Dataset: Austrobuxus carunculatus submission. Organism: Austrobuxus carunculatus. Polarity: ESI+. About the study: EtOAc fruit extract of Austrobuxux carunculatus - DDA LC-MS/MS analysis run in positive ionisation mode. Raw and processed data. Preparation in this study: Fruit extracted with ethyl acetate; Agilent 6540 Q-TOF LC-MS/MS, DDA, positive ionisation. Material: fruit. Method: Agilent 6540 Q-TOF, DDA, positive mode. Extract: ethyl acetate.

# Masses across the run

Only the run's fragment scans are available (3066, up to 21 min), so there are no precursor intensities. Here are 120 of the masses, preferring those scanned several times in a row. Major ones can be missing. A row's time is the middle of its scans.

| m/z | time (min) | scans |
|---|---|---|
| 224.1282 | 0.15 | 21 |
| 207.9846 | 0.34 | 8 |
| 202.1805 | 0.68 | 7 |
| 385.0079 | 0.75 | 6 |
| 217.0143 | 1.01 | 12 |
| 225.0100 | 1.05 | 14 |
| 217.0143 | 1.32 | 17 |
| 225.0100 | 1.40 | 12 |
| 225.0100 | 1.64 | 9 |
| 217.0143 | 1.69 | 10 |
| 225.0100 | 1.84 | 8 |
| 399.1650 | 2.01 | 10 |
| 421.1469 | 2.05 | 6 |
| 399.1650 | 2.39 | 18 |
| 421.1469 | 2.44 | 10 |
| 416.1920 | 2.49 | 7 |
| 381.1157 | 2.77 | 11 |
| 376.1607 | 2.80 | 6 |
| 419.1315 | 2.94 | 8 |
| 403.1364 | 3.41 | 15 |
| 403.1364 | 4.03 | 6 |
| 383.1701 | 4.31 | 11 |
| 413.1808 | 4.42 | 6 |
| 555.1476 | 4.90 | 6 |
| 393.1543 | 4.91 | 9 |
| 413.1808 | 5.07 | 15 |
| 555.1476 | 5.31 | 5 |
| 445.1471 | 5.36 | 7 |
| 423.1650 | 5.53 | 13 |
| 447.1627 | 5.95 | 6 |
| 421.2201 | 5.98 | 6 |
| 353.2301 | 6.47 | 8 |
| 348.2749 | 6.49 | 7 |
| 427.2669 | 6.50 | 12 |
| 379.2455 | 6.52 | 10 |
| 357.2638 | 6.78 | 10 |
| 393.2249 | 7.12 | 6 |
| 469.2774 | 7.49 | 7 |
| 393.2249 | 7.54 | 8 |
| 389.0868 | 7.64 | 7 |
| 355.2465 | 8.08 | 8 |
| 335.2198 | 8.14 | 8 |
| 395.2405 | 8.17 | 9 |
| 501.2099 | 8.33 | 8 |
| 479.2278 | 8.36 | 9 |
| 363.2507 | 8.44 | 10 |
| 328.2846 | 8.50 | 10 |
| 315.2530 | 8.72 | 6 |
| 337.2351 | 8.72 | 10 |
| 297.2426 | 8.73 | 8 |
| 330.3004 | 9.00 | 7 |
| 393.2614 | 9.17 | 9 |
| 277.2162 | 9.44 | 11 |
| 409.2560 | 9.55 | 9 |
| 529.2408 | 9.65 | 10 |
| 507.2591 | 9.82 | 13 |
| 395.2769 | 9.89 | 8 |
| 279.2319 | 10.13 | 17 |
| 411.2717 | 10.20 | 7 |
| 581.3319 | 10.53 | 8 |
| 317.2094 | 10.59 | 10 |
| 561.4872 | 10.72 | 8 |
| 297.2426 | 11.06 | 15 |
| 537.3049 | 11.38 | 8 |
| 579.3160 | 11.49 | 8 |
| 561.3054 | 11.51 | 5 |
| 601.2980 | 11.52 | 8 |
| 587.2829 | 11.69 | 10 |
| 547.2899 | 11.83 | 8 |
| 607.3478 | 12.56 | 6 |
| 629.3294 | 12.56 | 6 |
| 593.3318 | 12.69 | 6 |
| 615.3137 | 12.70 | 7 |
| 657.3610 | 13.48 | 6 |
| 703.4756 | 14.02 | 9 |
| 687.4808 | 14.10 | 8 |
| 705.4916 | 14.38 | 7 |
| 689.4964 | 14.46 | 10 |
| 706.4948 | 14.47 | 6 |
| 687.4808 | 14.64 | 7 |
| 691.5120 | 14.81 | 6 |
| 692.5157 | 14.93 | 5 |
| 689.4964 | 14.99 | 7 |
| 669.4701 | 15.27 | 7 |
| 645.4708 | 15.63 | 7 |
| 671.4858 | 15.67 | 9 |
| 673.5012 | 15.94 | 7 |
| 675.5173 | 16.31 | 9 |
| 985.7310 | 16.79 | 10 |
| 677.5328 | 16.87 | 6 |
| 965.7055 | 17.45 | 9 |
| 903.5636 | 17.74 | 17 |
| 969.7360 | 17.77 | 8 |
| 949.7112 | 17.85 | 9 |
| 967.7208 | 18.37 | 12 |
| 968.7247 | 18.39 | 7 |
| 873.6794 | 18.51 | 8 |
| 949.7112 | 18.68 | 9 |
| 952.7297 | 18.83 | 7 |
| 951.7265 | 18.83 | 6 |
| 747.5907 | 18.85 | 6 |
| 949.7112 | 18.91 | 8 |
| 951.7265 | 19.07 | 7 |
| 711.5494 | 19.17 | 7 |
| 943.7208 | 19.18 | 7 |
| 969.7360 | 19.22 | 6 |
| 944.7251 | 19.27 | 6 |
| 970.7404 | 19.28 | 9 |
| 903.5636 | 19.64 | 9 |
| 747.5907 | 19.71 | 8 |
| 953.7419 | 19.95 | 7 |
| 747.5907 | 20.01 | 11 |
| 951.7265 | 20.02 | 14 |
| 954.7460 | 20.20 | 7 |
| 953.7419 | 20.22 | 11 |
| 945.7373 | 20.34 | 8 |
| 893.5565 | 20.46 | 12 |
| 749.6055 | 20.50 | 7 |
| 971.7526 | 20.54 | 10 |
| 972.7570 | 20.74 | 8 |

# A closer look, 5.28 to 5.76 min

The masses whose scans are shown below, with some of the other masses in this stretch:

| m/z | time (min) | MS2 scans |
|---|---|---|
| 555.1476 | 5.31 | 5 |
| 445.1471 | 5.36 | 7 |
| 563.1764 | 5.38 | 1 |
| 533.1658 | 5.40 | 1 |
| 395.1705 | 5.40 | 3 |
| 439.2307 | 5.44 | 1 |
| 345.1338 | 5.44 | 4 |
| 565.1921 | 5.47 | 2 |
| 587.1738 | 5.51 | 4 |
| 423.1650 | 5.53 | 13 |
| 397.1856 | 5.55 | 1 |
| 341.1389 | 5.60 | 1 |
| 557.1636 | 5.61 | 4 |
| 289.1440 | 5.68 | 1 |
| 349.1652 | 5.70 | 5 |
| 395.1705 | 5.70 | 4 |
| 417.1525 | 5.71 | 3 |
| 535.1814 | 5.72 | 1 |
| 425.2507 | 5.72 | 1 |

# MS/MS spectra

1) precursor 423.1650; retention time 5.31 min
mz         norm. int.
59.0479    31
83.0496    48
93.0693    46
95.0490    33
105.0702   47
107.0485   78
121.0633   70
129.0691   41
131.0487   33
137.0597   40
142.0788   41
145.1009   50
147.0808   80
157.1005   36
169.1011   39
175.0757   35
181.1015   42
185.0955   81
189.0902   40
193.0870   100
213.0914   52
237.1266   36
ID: Ion C21H27O9+, likely [M+H]+ of C21H26O9; structure open. Confidence 0.78.
Fragment ions:
- m/z 237.1266 C17H17O+
- m/z 213.0914 C14H13O2+
- m/z 189.0902 C12H13O2+
- m/z 185.0955 C13H13O+
- m/z 181.1015 C14H13+
- m/z 175.0757 C11H11O2+
- m/z 169.1011 C13H13+
- m/z 157.1005 C12H13+
- m/z 147.0808 C10H11O+
- m/z 145.1009 C11H13+
- m/z 137.0597 C8H9O2+
- m/z 131.0487 C9H7O+
- m/z 129.0691 C10H9+
- m/z 107.0485 C7H7O+
- m/z 105.0702 C8H9+
- m/z 95.0490 C6H7O+
- m/z 93.0693 C7H9+
- m/z 83.0496 C5H7O+
Candidates for C21H26O9 [M+H]+, with the chance of each:
- CC(=O)OCC12C(C=C(C)C(=O)C1OC(C)=O)OC1C(OC(C)=O)CC2(C)C12CO2 (20%)
- CC(=O)OCC12CC(=O)C(C)=CC1OC1C(OC(C)=O)C(OC(C)=O)C2(C)C12CO2 (3%)
- none of these (77%)

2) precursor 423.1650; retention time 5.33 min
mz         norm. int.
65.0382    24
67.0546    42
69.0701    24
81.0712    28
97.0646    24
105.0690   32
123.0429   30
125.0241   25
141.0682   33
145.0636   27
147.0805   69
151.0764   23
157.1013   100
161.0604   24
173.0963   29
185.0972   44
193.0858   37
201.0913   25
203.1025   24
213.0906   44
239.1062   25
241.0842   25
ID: Ion C21H27O9+, likely [M+H]+ of C21H26O9; structure open. Confidence 0.71.
Fragment ions:
- m/z 239.1062 C16H15O2+
- m/z 213.0906 C14H13O2+
- m/z 201.0913 C13H13O2+
- m/z 193.0858 C11H13O3+
- m/z 173.0963 C12H13O+
- m/z 161.0604 C10H9O2+
- m/z 157.1013 C12H13+
- m/z 147.0805 C10H11O+
- m/z 145.0636 C10H9O+
- m/z 125.0241 C6H5O3+
- m/z 105.0690 C8H9+
- m/z 97.0646 C6H9O+
- m/z 69.0701 C5H9+
- m/z 67.0546 C5H7+
- m/z 65.0382 C5H5+

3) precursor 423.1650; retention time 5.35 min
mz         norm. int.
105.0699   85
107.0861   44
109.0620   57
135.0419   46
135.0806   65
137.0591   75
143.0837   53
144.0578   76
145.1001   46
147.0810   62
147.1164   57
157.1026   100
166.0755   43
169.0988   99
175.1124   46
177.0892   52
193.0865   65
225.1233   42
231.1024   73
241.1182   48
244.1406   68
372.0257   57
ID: Tentative composition C21H27O9+.

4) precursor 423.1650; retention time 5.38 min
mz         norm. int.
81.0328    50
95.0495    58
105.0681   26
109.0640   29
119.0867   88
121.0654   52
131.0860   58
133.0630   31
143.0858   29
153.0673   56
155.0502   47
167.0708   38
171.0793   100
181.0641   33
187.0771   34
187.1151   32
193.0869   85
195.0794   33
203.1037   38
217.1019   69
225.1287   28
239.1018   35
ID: The ion is C21H27O9+. This scan alone may not settle the call.

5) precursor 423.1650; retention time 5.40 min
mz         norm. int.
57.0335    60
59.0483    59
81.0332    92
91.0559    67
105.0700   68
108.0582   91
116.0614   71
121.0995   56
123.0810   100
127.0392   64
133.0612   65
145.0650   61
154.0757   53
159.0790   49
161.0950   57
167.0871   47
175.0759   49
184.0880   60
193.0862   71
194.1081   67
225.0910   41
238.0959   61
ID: The ion is C21H27O9+. Confidence 0.95.
Fragment ions:
- m/z 225.0910 C15H13O2+
- m/z 194.1081 C15H14+•
- m/z 193.0862 C11H13O3+
- m/z 184.0880 C13H12O+•
- m/z 175.0759 C11H11O2+
- m/z 161.0950 C11H13O+
- m/z 145.0650 C10H9O+
- m/z 127.0392 C6H7O3+
- m/z 123.0810 C8H11O+
- m/z 116.0614 C9H8+•
- m/z 105.0700 C8H9+
- m/z 81.0332 C5H5O+
- m/z 59.0483 C3H7O+
- m/z 57.0335 C3H5O+

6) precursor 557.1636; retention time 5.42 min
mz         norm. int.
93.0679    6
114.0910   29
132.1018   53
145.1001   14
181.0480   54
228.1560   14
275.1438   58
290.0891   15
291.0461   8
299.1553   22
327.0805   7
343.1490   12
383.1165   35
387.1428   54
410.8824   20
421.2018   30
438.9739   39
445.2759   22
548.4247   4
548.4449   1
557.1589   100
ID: Small ions: 132.1018 C6H14NO2+, 114.0910 C6H12NO+.

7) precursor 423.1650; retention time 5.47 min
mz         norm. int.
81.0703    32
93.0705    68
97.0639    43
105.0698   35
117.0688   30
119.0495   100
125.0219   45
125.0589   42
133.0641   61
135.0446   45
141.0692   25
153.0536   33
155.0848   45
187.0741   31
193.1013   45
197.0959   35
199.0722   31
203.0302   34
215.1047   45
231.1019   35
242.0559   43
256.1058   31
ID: Tentative composition C21H27O9+. Confidence 0.84.
Fragment ions:
- m/z 231.1019 C14H15O3+
- m/z 197.0959 C14H13O+
- m/z 193.1013 C15H13+
- m/z 187.0741 C12H11O2+
- m/z 155.0848 C12H11+
- m/z 153.0536 C8H9O3+
- m/z 141.0692 C11H9+
- m/z 135.0446 C8H7O2+
- m/z 133.0641 C9H9O+
- m/z 125.0589 C7H9O2+
- m/z 119.0495 C8H7O+
- m/z 117.0688 C9H9+
- m/z 105.0698 C8H9+
- m/z 97.0639 C6H9O+
- m/z 93.0705 C7H9+
- m/z 81.0703 C6H9+
Candidates for C21H26O9 [M+H]+, with the chance of each:
- CC(=O)OCC12C(C=C(C)C(=O)C1OC(C)=O)OC1C(OC(C)=O)CC2(C)C12CO2 (13%)
- C=C1C(=O)OC2C1CCC(C)=C1C(=O)C=C(COC3OC(CO)C(O)C(O)C3O)C12 (3%)
- none of these (84%)

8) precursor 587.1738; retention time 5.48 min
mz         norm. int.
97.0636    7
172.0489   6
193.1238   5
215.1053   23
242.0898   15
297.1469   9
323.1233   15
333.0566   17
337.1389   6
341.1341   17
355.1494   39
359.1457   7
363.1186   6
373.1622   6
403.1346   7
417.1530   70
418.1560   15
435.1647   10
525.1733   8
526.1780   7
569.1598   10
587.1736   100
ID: Tentative composition C27H32NaO13+.

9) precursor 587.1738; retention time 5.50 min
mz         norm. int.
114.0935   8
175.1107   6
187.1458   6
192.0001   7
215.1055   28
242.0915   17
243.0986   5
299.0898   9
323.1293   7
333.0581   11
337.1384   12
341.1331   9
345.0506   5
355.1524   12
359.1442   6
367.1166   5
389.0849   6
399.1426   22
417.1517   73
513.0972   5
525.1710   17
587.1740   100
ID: Ion C27H32NaO13+, likely [M+Na]+ of C27H32O13; structure open. Confidence 0.80.
Fragment ions:
- m/z 587.1740 precursor
- m/z 525.1710 C26H30NaO10+
- m/z 417.1517 C20H26NaO8+
- m/z 399.1426 C22H23O7+
- m/z 367.1166 C21H19O6+
- m/z 333.0581 C14H14NaO8+
- m/z 299.0898 C15H16NaO5+
- m/z 243.0986 C13H16NaO3+
- m/z 242.0915 C13H15NaO3+•
- m/z 215.1055 C14H15O2+
- m/z 175.1107 C12H15O+

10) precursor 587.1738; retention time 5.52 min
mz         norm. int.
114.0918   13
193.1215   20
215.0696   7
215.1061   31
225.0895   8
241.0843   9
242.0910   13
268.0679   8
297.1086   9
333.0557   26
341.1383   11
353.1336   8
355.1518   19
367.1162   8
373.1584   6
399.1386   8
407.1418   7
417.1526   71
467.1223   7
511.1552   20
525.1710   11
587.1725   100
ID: Tentative composition C27H32NaO13+. Confidence 0.87.
Fragment ions:
- m/z 587.1725 precursor
- m/z 525.1710 C26H30NaO10+
- m/z 511.1552 C25H28NaO10+
- m/z 355.1518 C19H24NaO5+
- m/z 341.1383 C20H21O5+
- m/z 297.1086 C16H18NaO4+
- m/z 242.0910 C13H15NaO3+•
- m/z 215.1061 C14H15O2+
- m/z 215.0696 C13H11O3+
- m/z 193.1215 C12H17O2+

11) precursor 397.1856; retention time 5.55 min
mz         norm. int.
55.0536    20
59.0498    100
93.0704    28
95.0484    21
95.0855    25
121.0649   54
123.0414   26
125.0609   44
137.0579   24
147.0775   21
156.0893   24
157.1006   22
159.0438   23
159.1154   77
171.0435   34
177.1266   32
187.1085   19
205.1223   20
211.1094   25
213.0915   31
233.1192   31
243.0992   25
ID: The ion is C20H29O8+. Confidence 0.94.
Fragment ions:
- m/z 213.0915 C14H13O2+
- m/z 205.1223 C13H17O2+
- m/z 177.1266 C12H17O+
- m/z 171.0435 C11H7O2+
- m/z 159.0438 C10H7O2+
- m/z 157.1006 C12H13+
- m/z 121.0649 C8H9O+
- m/z 95.0855 C7H11+
- m/z 95.0484 C6H7O+
- m/z 93.0704 C7H9+
- m/z 59.0498 C3H7O+
- m/z 55.0536 C4H7+

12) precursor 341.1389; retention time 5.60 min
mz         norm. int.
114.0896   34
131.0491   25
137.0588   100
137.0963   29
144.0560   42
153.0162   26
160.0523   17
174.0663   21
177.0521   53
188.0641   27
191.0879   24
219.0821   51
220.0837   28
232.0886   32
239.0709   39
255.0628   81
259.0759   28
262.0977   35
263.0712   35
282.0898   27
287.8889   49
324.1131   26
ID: Tentative composition C20H21O5+. Possibly formed in the source.

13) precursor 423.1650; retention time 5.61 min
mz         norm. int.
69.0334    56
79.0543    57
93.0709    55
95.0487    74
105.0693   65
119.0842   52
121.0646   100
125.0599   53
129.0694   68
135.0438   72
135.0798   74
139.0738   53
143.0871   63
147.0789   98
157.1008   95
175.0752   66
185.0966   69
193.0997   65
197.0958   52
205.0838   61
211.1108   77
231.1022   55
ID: Ion C21H27O9+, likely [M+H]+ of C21H26O9; structure open. Confidence 0.95.
Fragment ions:
- m/z 231.1022 C14H15O3+
- m/z 211.1108 C15H15O+
- m/z 197.0958 C14H13O+
- m/z 185.0966 C13H13O+
- m/z 175.0752 C11H11O2+
- m/z 157.1008 C12H13+
- m/z 135.0798 C9H11O+
- m/z 135.0438 C8H7O2+
- m/z 129.0694 C10H9+
- m/z 125.0599 C7H9O2+
- m/z 121.0646 C8H9O+
- m/z 105.0693 C8H9+
- m/z 95.0487 C6H7O+
- m/z 79.0543 C6H7+
- m/z 69.0334 C4H5O+

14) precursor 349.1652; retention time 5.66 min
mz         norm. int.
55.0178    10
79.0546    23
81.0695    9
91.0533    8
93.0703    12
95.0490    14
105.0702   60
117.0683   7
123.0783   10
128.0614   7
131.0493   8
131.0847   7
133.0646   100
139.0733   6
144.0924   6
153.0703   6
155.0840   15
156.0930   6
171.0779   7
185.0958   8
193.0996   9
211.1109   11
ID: Tentative composition C19H25O6+. Confidence 0.60.
Fragment ions:
- m/z 211.1109 C15H15O+
- m/z 185.0958 C13H13O+
- m/z 153.0703 C12H9+
- m/z 133.0646 C9H9O+
- m/z 131.0847 C10H11+
- m/z 131.0493 C9H7O+
- m/z 105.0702 C8H9+
- m/z 95.0490 C6H7O+
- m/z 93.0703 C7H9+
- m/z 91.0533 C7H7+
- m/z 81.0695 C6H9+
- m/z 79.0546 C6H7+
- m/z 55.0178 C3H3O+

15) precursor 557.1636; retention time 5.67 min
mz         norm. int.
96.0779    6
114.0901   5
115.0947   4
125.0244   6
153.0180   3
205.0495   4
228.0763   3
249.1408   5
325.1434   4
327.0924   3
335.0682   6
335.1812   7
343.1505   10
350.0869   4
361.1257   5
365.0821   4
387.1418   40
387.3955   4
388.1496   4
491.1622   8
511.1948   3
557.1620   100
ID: Tentative composition C26H30NaO12+. Confidence 0.85.
Fragment ions:
- m/z 557.1620 precursor
- m/z 388.1496 C19H25NaO7+•
- m/z 387.1418 C19H24NaO7+
- m/z 361.1257 C17H22NaO7+
- m/z 343.1505 C18H24NaO5+
- m/z 327.0924 C11H19O11+
- m/z 325.1434 C20H21O4+
- m/z 205.0495 C11H9O4+
- m/z 153.0180 C7H5O4+

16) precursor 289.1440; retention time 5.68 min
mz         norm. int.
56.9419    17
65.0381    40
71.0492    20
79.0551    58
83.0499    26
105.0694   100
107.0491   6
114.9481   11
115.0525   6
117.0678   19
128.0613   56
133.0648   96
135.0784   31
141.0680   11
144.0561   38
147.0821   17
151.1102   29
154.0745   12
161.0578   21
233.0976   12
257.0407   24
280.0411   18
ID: The ion is C17H21O4+. Confidence 0.97.
Fragment ions:
- m/z 144.0561 C10H8O+•
- m/z 133.0648 C9H9O+
- m/z 128.0613 C10H8+•
- m/z 107.0491 C7H7O+
- m/z 105.0694 C8H9+
- m/z 83.0499 C5H7O+
- m/z 79.0551 C6H7+
- m/z 71.0492 C4H7O+
- m/z 65.0381 C5H5+

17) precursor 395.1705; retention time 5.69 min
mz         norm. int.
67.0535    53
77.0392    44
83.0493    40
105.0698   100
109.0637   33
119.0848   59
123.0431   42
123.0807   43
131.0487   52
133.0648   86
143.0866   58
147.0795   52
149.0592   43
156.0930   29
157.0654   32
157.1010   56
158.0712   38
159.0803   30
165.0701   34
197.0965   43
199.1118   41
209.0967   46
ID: Ion C20H27O8+, likely [M+H]+ of C20H26O8; structure open. Confidence 0.92.
Fragment ions:
- m/z 209.0967 C15H13O+
- m/z 199.1118 C14H15O+
- m/z 197.0965 C14H13O+
- m/z 165.0701 C13H9+
- m/z 159.0803 C11H11O+
- m/z 157.1010 C12H13+
- m/z 157.0654 C11H9O+
- m/z 156.0930 C12H12+•
- m/z 149.0592 C9H9O2+
- m/z 147.0795 C10H11O+
- m/z 133.0648 C9H9O+
- m/z 131.0487 C9H7O+
- m/z 123.0807 C8H11O+
- m/z 123.0431 C7H7O2+
- m/z 119.0848 C9H11+
- m/z 109.0637 C7H9O+
- m/z 105.0698 C8H9+
- m/z 83.0493 C5H7O+
- m/z 77.0392 C6H5+
- m/z 67.0535 C5H7+
Candidates for C20H26O8 [M+H]+, with the chance of each:
- CC(C)(O)C1(O)C(O)C2OC23C2(C)CCC4=C(COC4=O)C2CC2OC23C1O (6%)
- Glaucarubolone, CC1=CC(=O)C(O)C2(C)C1CC1OC(=O)C(O)C3C(C)C(O)C4(O)OCC13C42 (4%)
- none of these (90%)

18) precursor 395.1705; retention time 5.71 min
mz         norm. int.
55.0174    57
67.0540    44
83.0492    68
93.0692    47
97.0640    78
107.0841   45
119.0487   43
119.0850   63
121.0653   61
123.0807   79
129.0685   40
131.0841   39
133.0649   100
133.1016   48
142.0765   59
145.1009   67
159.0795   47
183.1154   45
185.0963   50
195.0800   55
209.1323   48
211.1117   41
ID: The ion is C20H27O8+. Confidence 0.90.
Fragment ions:
- m/z 211.1117 C15H15O+
- m/z 209.1323 C16H17+
- m/z 195.0800 C14H11O+
- m/z 185.0963 C13H13O+
- m/z 159.0795 C11H11O+
- m/z 145.1009 C11H13+
- m/z 133.1016 C10H13+
- m/z 133.0649 C9H9O+
- m/z 123.0807 C8H11O+
- m/z 121.0653 C8H9O+
- m/z 119.0850 C9H11+
- m/z 119.0487 C8H7O+
- m/z 97.0640 C6H9O+
- m/z 93.0692 C7H9+
- m/z 83.0492 C5H7O+
- m/z 67.0540 C5H7+
- m/z 55.0174 C3H3O+

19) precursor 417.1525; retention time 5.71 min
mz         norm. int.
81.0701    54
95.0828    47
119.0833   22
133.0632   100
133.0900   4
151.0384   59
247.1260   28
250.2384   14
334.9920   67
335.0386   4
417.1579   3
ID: Comes out with scan 17, and together they fit one molecule, C20H26O8, as [M+H]+ there and [M+Na]+ here. That would make the ion C20H26NaO8+.
Fragment ions:
- m/z 151.0384 C8H7O3+
- m/z 133.0632 C7H10NaO+
- m/z 81.0701 C6H9+

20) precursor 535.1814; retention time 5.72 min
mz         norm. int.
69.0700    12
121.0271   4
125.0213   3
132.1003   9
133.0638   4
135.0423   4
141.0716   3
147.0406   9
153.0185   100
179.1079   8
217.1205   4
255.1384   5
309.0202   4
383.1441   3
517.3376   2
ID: Tentative composition C26H31O12+. Confidence 0.73.
Fragment ions:
- m/z 255.1384 C17H19O2+
- m/z 153.0185 C7H5O4+
- m/z 69.0700 C5H9+

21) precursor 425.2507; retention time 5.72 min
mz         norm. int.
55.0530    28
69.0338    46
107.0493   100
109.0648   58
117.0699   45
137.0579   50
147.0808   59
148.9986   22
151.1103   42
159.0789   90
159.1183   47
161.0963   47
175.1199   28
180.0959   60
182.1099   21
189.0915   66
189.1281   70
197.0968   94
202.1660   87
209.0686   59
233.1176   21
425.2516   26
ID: Small ions: 117.0699 C9H9+, 109.0648 C7H9O+, 107.0493 C7H7O+, 69.0338 C4H5O+.

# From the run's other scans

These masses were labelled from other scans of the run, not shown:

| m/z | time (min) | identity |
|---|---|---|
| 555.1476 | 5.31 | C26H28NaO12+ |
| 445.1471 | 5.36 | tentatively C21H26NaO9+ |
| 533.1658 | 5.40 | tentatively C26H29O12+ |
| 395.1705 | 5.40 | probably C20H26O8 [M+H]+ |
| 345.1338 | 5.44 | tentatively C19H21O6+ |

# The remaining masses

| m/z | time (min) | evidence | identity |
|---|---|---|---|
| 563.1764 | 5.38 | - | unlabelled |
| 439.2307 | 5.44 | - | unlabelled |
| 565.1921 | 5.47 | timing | probably [M+H]+ of the molecule that gives 587.1738 (C27H32O13) |
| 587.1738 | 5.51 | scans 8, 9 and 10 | probably C27H32O13 [M+Na]+ |
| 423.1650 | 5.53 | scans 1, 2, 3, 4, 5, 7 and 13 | probably C21H26O9 [M+H]+ |
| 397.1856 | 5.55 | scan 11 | C20H29O8+ |
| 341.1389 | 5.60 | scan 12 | tentatively C20H21O5+ |
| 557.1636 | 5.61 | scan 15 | tentatively C26H30NaO12+ |
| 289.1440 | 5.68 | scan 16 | C17H21O4+ |
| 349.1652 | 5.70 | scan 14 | tentatively C19H25O6+ |
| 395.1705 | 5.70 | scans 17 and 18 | probably C20H26O8 [M+H]+ |
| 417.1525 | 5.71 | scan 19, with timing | probably [M+Na]+ of the molecule that gives 395.1705 (C20H26O8) |
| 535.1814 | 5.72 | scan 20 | tentatively C26H31O12+ |
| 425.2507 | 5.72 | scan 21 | unlabelled |

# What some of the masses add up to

- At 5.51 min, 2 masses probably come from one molecule, C27H32O13: 587.1738 [M+Na]+ and 565.1921 [M+H]+.
- At 5.70 min, 2 masses probably come from one molecule, C20H26O8: 395.1705 [M+H]+ and 417.1525 [M+Na]+.